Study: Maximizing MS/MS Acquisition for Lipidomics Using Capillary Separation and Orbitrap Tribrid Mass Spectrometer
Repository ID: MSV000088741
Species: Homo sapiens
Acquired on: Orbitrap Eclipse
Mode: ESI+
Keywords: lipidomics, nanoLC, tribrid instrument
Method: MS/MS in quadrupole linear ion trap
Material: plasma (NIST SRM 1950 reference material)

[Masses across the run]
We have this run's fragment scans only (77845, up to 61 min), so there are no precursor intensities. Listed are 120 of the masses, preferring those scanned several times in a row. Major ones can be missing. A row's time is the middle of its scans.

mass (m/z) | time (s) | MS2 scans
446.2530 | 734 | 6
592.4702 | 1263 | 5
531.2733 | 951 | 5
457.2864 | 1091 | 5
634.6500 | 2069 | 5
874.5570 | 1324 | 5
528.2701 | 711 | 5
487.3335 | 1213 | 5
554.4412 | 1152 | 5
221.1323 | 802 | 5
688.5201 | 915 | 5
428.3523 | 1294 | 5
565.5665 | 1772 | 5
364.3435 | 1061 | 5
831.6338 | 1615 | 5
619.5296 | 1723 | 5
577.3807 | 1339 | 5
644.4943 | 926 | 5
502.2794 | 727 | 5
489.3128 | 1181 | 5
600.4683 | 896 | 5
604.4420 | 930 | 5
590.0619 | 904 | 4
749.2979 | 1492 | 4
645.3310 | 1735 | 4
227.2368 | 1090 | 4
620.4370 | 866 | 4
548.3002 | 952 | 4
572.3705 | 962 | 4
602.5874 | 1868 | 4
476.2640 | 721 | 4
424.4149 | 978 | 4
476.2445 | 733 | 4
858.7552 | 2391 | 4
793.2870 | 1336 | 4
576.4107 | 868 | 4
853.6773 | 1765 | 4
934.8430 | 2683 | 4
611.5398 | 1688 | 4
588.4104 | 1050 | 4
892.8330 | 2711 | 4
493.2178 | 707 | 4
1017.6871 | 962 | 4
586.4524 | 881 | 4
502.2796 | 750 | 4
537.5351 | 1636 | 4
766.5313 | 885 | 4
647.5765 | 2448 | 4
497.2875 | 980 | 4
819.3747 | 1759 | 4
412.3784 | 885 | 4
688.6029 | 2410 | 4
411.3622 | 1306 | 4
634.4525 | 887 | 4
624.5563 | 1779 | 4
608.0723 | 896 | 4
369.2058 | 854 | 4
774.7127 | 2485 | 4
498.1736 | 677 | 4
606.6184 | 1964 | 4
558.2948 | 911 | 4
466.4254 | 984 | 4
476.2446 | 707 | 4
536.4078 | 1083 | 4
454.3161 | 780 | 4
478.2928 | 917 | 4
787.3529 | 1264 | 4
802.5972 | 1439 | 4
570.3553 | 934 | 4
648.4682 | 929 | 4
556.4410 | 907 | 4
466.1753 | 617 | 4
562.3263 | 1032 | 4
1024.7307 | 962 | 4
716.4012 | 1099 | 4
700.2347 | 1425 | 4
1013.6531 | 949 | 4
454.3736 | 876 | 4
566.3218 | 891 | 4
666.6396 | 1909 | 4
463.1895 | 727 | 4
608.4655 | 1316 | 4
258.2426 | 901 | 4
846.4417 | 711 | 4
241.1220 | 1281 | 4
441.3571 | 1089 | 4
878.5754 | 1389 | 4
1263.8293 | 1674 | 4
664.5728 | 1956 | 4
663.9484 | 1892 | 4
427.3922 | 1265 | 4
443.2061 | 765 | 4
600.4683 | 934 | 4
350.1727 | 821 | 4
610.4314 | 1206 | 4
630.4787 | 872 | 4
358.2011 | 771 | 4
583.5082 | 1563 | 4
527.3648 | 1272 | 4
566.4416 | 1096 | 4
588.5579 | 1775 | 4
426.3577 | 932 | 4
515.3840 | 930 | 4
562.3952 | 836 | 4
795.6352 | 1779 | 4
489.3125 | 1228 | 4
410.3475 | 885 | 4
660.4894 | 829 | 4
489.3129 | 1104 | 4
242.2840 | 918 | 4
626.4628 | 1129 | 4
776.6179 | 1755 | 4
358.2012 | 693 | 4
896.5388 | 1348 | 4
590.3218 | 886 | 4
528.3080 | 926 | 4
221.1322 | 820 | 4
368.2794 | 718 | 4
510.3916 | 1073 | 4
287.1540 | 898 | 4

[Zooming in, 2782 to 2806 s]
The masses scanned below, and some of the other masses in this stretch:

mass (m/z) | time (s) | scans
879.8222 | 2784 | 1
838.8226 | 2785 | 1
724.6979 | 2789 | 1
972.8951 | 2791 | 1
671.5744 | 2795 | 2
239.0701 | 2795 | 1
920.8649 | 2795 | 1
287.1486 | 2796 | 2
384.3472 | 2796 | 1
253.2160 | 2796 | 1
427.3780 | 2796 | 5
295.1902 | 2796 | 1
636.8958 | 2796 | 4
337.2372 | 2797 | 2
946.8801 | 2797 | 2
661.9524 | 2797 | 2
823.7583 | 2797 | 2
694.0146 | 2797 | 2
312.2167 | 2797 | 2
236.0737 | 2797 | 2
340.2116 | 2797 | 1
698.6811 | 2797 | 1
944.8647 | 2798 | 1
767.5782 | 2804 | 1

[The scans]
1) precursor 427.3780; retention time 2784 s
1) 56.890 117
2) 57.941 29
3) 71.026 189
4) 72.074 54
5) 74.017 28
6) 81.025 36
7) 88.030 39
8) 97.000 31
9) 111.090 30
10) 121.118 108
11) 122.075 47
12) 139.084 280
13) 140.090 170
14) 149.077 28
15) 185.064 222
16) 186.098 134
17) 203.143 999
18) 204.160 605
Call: The ion is C26H51O4+. This scan alone may not settle the call. Some main peaks are unassigned, so the spectrum may be mixed.

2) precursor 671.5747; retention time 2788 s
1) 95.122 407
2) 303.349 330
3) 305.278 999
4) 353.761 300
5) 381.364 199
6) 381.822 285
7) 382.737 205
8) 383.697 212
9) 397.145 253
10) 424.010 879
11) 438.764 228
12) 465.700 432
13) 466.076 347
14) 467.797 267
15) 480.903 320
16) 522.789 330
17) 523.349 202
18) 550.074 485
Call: Tentative composition C45H76NaO2+. Another ion of the same compound would help confirm this. Some main peaks are unassigned, so the spectrum may be mixed.

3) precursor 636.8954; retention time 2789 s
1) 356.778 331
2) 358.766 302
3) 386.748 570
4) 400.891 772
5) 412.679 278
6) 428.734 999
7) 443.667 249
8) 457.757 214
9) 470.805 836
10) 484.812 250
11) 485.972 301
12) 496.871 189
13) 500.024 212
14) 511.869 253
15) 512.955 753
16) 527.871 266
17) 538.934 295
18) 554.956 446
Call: Likely inorganic or metal-containing ion. (p = 0.65)

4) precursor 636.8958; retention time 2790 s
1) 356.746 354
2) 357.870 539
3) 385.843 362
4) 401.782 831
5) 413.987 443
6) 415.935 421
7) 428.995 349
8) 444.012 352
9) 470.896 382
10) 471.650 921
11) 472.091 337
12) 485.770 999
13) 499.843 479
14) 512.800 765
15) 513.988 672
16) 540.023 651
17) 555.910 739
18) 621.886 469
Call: Likely inorganic or metal-containing ion. (p = 0.65)

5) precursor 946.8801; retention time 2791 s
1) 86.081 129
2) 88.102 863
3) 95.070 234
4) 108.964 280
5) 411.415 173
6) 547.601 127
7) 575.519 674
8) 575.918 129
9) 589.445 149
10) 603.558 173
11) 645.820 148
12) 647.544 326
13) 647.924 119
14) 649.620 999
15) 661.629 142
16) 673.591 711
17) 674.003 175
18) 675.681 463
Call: Tentative composition C60H116NO6+.

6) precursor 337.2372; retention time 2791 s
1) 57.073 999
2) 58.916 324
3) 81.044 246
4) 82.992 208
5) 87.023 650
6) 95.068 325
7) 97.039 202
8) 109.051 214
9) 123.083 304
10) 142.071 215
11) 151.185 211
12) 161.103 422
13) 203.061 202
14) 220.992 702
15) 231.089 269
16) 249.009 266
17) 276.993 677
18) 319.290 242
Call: Tentative composition C20H33O4+. Some main peaks are unassigned, so the spectrum may be mixed.

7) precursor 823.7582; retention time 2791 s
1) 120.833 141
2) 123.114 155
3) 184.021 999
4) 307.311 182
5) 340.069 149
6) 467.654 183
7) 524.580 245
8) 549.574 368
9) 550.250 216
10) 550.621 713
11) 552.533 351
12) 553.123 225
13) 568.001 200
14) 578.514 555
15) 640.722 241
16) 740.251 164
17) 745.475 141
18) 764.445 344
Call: Tentative composition C51H100NO6+. The selected precursor is its M+1 isotope peak.

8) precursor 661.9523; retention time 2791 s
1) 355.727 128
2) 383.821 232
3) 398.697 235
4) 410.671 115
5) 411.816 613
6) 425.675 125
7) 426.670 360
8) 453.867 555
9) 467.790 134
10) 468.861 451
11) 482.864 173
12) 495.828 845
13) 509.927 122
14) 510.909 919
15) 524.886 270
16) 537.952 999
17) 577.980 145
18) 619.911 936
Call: Likely inorganic or metal-containing ion. (p = 0.65)

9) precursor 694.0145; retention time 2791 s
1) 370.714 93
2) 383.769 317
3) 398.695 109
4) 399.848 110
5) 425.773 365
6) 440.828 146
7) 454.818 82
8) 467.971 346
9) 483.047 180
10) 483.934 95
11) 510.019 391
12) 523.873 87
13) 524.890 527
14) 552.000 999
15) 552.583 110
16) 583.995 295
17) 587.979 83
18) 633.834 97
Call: Likely inorganic or metal-containing ion. (p = 0.65)

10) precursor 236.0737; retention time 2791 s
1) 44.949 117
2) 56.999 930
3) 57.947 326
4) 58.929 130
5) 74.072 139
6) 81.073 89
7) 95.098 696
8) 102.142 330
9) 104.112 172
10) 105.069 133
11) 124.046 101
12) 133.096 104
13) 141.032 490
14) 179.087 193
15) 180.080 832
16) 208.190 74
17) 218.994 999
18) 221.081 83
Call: Tentative composition C12H14NO2S+. This scan alone may not settle the call.

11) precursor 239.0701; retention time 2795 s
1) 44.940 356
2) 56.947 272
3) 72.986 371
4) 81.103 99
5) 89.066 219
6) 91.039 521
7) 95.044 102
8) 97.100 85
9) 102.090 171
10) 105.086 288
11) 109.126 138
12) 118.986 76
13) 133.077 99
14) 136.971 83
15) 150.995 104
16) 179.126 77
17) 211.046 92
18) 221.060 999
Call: Tentative composition C15H11O3+.

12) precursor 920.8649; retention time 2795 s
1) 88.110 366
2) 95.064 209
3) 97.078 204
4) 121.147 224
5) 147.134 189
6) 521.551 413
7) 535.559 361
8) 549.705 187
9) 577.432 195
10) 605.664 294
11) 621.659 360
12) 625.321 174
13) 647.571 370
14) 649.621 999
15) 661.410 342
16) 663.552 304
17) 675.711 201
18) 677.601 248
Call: Tentative composition C58H114NO6+. Some main peaks are unassigned, so the spectrum may be mixed.

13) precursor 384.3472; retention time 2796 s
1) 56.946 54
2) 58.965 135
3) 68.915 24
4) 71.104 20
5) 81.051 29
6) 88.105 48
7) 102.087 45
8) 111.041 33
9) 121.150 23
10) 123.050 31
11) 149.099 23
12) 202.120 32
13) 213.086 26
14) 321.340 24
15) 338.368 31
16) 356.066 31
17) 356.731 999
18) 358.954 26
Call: Tentative composition C23H46NO3+. Some main peaks are unassigned, so the spectrum may be mixed.

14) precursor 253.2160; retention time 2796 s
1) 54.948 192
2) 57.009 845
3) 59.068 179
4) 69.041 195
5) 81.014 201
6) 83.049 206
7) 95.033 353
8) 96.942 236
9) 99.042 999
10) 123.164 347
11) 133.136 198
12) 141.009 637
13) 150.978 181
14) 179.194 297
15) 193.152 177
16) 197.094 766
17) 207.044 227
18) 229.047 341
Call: Tentative composition C16H29O2+. Some main peaks are unassigned, so the spectrum may be mixed.

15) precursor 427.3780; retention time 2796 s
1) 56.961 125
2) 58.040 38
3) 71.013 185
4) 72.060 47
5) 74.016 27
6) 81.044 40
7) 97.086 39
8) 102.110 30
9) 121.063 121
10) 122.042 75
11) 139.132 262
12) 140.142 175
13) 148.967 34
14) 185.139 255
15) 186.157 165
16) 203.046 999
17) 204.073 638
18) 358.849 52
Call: The ion is C26H51O4+. This scan alone may not settle the call. Some main peaks are unassigned, so the spectrum may be mixed.

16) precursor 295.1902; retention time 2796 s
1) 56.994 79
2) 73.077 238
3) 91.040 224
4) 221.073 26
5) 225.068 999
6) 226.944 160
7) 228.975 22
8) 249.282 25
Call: Likely siloxane background ion. This scan alone may not settle the call. (p = 0.93)

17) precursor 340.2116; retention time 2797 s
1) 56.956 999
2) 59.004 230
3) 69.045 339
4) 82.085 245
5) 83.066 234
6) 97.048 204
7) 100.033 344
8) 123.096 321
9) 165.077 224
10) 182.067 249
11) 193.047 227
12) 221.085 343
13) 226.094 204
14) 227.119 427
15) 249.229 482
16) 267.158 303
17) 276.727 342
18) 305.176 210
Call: Tentative composition C18H30NO5+. This scan alone may not settle the call. Some main peaks are unassigned, so the spectrum may be mixed.

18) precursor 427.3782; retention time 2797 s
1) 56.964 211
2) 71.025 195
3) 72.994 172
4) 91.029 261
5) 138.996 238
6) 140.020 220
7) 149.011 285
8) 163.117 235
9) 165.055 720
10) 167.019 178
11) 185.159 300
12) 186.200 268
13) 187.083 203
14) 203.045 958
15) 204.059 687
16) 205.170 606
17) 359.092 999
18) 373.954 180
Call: The ion is C26H51O4+. This scan alone may not settle the call. Some main peaks are unassigned, so the spectrum may be mixed.

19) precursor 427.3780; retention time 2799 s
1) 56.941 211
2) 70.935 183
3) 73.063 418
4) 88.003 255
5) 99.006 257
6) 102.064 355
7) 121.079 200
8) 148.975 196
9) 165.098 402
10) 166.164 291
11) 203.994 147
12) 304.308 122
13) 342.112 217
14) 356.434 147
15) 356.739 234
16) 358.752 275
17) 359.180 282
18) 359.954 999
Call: Tentative composition C26H51O4+. This scan alone may not settle the call. Some main peaks are unassigned, so the spectrum may be mixed.

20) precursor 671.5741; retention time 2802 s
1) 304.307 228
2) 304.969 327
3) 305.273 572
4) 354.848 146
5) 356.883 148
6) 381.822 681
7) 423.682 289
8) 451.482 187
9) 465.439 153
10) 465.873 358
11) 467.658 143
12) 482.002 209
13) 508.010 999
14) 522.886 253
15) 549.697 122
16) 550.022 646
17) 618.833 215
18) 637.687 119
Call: Tentative composition C45H76NaO2+. Another ion of the same compound would help confirm this. Some main peaks are unassigned, so the spectrum may be mixed.

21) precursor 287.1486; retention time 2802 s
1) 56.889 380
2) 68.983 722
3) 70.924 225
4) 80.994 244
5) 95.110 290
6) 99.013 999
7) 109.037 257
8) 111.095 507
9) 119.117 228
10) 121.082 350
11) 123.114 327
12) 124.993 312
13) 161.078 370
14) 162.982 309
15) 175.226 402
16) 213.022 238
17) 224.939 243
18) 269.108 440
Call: No confident match or formula.

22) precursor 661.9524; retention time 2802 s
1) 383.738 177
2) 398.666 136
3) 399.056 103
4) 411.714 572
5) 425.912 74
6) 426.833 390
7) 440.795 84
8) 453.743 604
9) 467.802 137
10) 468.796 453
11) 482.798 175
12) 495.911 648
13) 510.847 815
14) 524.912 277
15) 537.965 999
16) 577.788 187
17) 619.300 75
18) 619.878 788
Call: Likely inorganic or metal-containing ion. (p = 0.65)

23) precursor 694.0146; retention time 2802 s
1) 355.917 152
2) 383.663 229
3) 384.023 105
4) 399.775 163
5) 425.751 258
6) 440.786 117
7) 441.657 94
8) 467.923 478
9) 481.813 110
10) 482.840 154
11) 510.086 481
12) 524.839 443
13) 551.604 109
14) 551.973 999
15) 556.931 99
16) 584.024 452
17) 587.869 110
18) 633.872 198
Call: Likely inorganic or metal-containing ion. (p = 0.65)

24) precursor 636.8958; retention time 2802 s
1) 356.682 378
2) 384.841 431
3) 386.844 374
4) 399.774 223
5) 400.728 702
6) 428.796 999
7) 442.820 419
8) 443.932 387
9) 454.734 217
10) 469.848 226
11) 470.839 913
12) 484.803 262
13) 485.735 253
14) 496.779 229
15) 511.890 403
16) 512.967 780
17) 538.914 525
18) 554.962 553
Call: Likely inorganic or metal-containing ion. (p = 0.65)

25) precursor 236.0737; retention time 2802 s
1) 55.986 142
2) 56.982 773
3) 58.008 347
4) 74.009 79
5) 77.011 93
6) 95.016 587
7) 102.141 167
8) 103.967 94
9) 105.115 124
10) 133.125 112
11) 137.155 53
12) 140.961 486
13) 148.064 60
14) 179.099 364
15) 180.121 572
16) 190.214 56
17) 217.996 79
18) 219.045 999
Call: Tentative composition C12H14NO2S+. This scan alone may not settle the call.

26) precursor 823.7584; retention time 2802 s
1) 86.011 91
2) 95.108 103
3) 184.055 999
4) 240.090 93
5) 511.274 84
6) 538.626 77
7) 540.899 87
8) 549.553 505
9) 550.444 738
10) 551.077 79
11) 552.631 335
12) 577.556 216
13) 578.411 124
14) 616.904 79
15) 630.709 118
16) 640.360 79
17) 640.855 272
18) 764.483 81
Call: Tentative composition C51H100NO6+. The selected precursor is its M+1 isotope peak.

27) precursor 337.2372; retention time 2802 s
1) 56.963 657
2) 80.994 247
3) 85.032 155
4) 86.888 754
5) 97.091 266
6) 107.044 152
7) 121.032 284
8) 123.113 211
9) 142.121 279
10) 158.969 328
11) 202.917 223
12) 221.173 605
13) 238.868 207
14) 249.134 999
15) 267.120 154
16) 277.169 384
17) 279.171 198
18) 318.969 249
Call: Tentative composition C20H33O4+. Some main peaks are unassigned, so the spectrum may be mixed.

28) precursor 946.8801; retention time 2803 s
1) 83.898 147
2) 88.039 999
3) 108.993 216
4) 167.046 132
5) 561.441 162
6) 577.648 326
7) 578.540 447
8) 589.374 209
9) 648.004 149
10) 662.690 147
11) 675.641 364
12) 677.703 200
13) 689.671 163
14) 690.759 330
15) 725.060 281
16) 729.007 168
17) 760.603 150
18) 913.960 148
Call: Tentative composition C60H116NO6+.

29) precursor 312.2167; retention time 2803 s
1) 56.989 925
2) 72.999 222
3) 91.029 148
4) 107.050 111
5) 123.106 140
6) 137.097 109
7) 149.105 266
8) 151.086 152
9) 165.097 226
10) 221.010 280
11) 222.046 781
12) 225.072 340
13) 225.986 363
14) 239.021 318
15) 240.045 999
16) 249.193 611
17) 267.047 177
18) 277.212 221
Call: Tentative composition C17H30NO4+. Another ion of the same compound would help confirm this. Some main peaks are unassigned, so the spectrum may be mixed.

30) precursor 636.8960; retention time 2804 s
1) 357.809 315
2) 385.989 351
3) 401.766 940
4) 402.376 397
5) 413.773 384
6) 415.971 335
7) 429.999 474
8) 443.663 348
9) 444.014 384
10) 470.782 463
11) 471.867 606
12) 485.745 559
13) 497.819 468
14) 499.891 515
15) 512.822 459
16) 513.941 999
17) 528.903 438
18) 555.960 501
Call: Likely inorganic or metal-containing ion. (p = 0.65)

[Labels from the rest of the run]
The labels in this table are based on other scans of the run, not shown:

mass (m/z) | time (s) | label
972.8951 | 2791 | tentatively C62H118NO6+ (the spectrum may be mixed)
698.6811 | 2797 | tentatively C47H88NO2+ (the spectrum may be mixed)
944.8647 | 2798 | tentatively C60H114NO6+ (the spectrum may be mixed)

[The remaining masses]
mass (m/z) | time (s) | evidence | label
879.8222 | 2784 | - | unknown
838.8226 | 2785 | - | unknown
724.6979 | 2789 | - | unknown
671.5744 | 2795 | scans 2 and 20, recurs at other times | tentatively C45H76NaO2+ (the spectrum may be mixed) (perhaps background, or a peak's tail)
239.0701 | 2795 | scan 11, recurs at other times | tentatively C15H11O3+ (perhaps background, or a peak's tail)
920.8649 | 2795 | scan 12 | tentatively C58H114NO6+ (the spectrum may be mixed)
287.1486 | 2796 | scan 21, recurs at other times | unknown (perhaps background, or a peak's tail)
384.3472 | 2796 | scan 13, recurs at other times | tentatively C23H46NO3+ (the spectrum may be mixed) (perhaps background, or a peak's tail)
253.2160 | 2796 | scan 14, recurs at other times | tentatively C16H29O2+ (the spectrum may be mixed) (perhaps background, or a peak's tail)
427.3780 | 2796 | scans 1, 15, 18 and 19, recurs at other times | probably C26H51O4+ (the spectrum may be mixed) (perhaps background, or a peak's tail)
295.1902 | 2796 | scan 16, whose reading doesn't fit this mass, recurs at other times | unknown (perhaps background, or a peak's tail)
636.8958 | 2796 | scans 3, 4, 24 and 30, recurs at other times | probably an inorganic or metal-containing ion (perhaps background, or a peak's tail)
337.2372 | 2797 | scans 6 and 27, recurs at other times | tentatively C20H33O4+ (the spectrum may be mixed) (perhaps background, or a peak's tail)
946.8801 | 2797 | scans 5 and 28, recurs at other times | tentatively C60H116NO6+ (perhaps background, or a peak's tail)
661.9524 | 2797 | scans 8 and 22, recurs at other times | probably an inorganic or metal-containing ion (perhaps background, or a peak's tail)
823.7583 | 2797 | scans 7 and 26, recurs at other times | perhaps an isotope peak of C51H100NO6+ (perhaps background, or a peak's tail)
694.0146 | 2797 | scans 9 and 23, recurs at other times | probably an inorganic or metal-containing ion (perhaps background, or a peak's tail)
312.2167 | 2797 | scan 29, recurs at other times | tentatively C17H30NO4+ (the spectrum may be mixed) (perhaps background, or a peak's tail)
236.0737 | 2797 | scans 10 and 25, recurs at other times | tentatively C12H14NO2S+ (perhaps background, or a peak's tail)
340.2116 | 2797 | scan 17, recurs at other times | tentatively C18H30NO5+ (the spectrum may be mixed) (perhaps background, or a peak's tail)
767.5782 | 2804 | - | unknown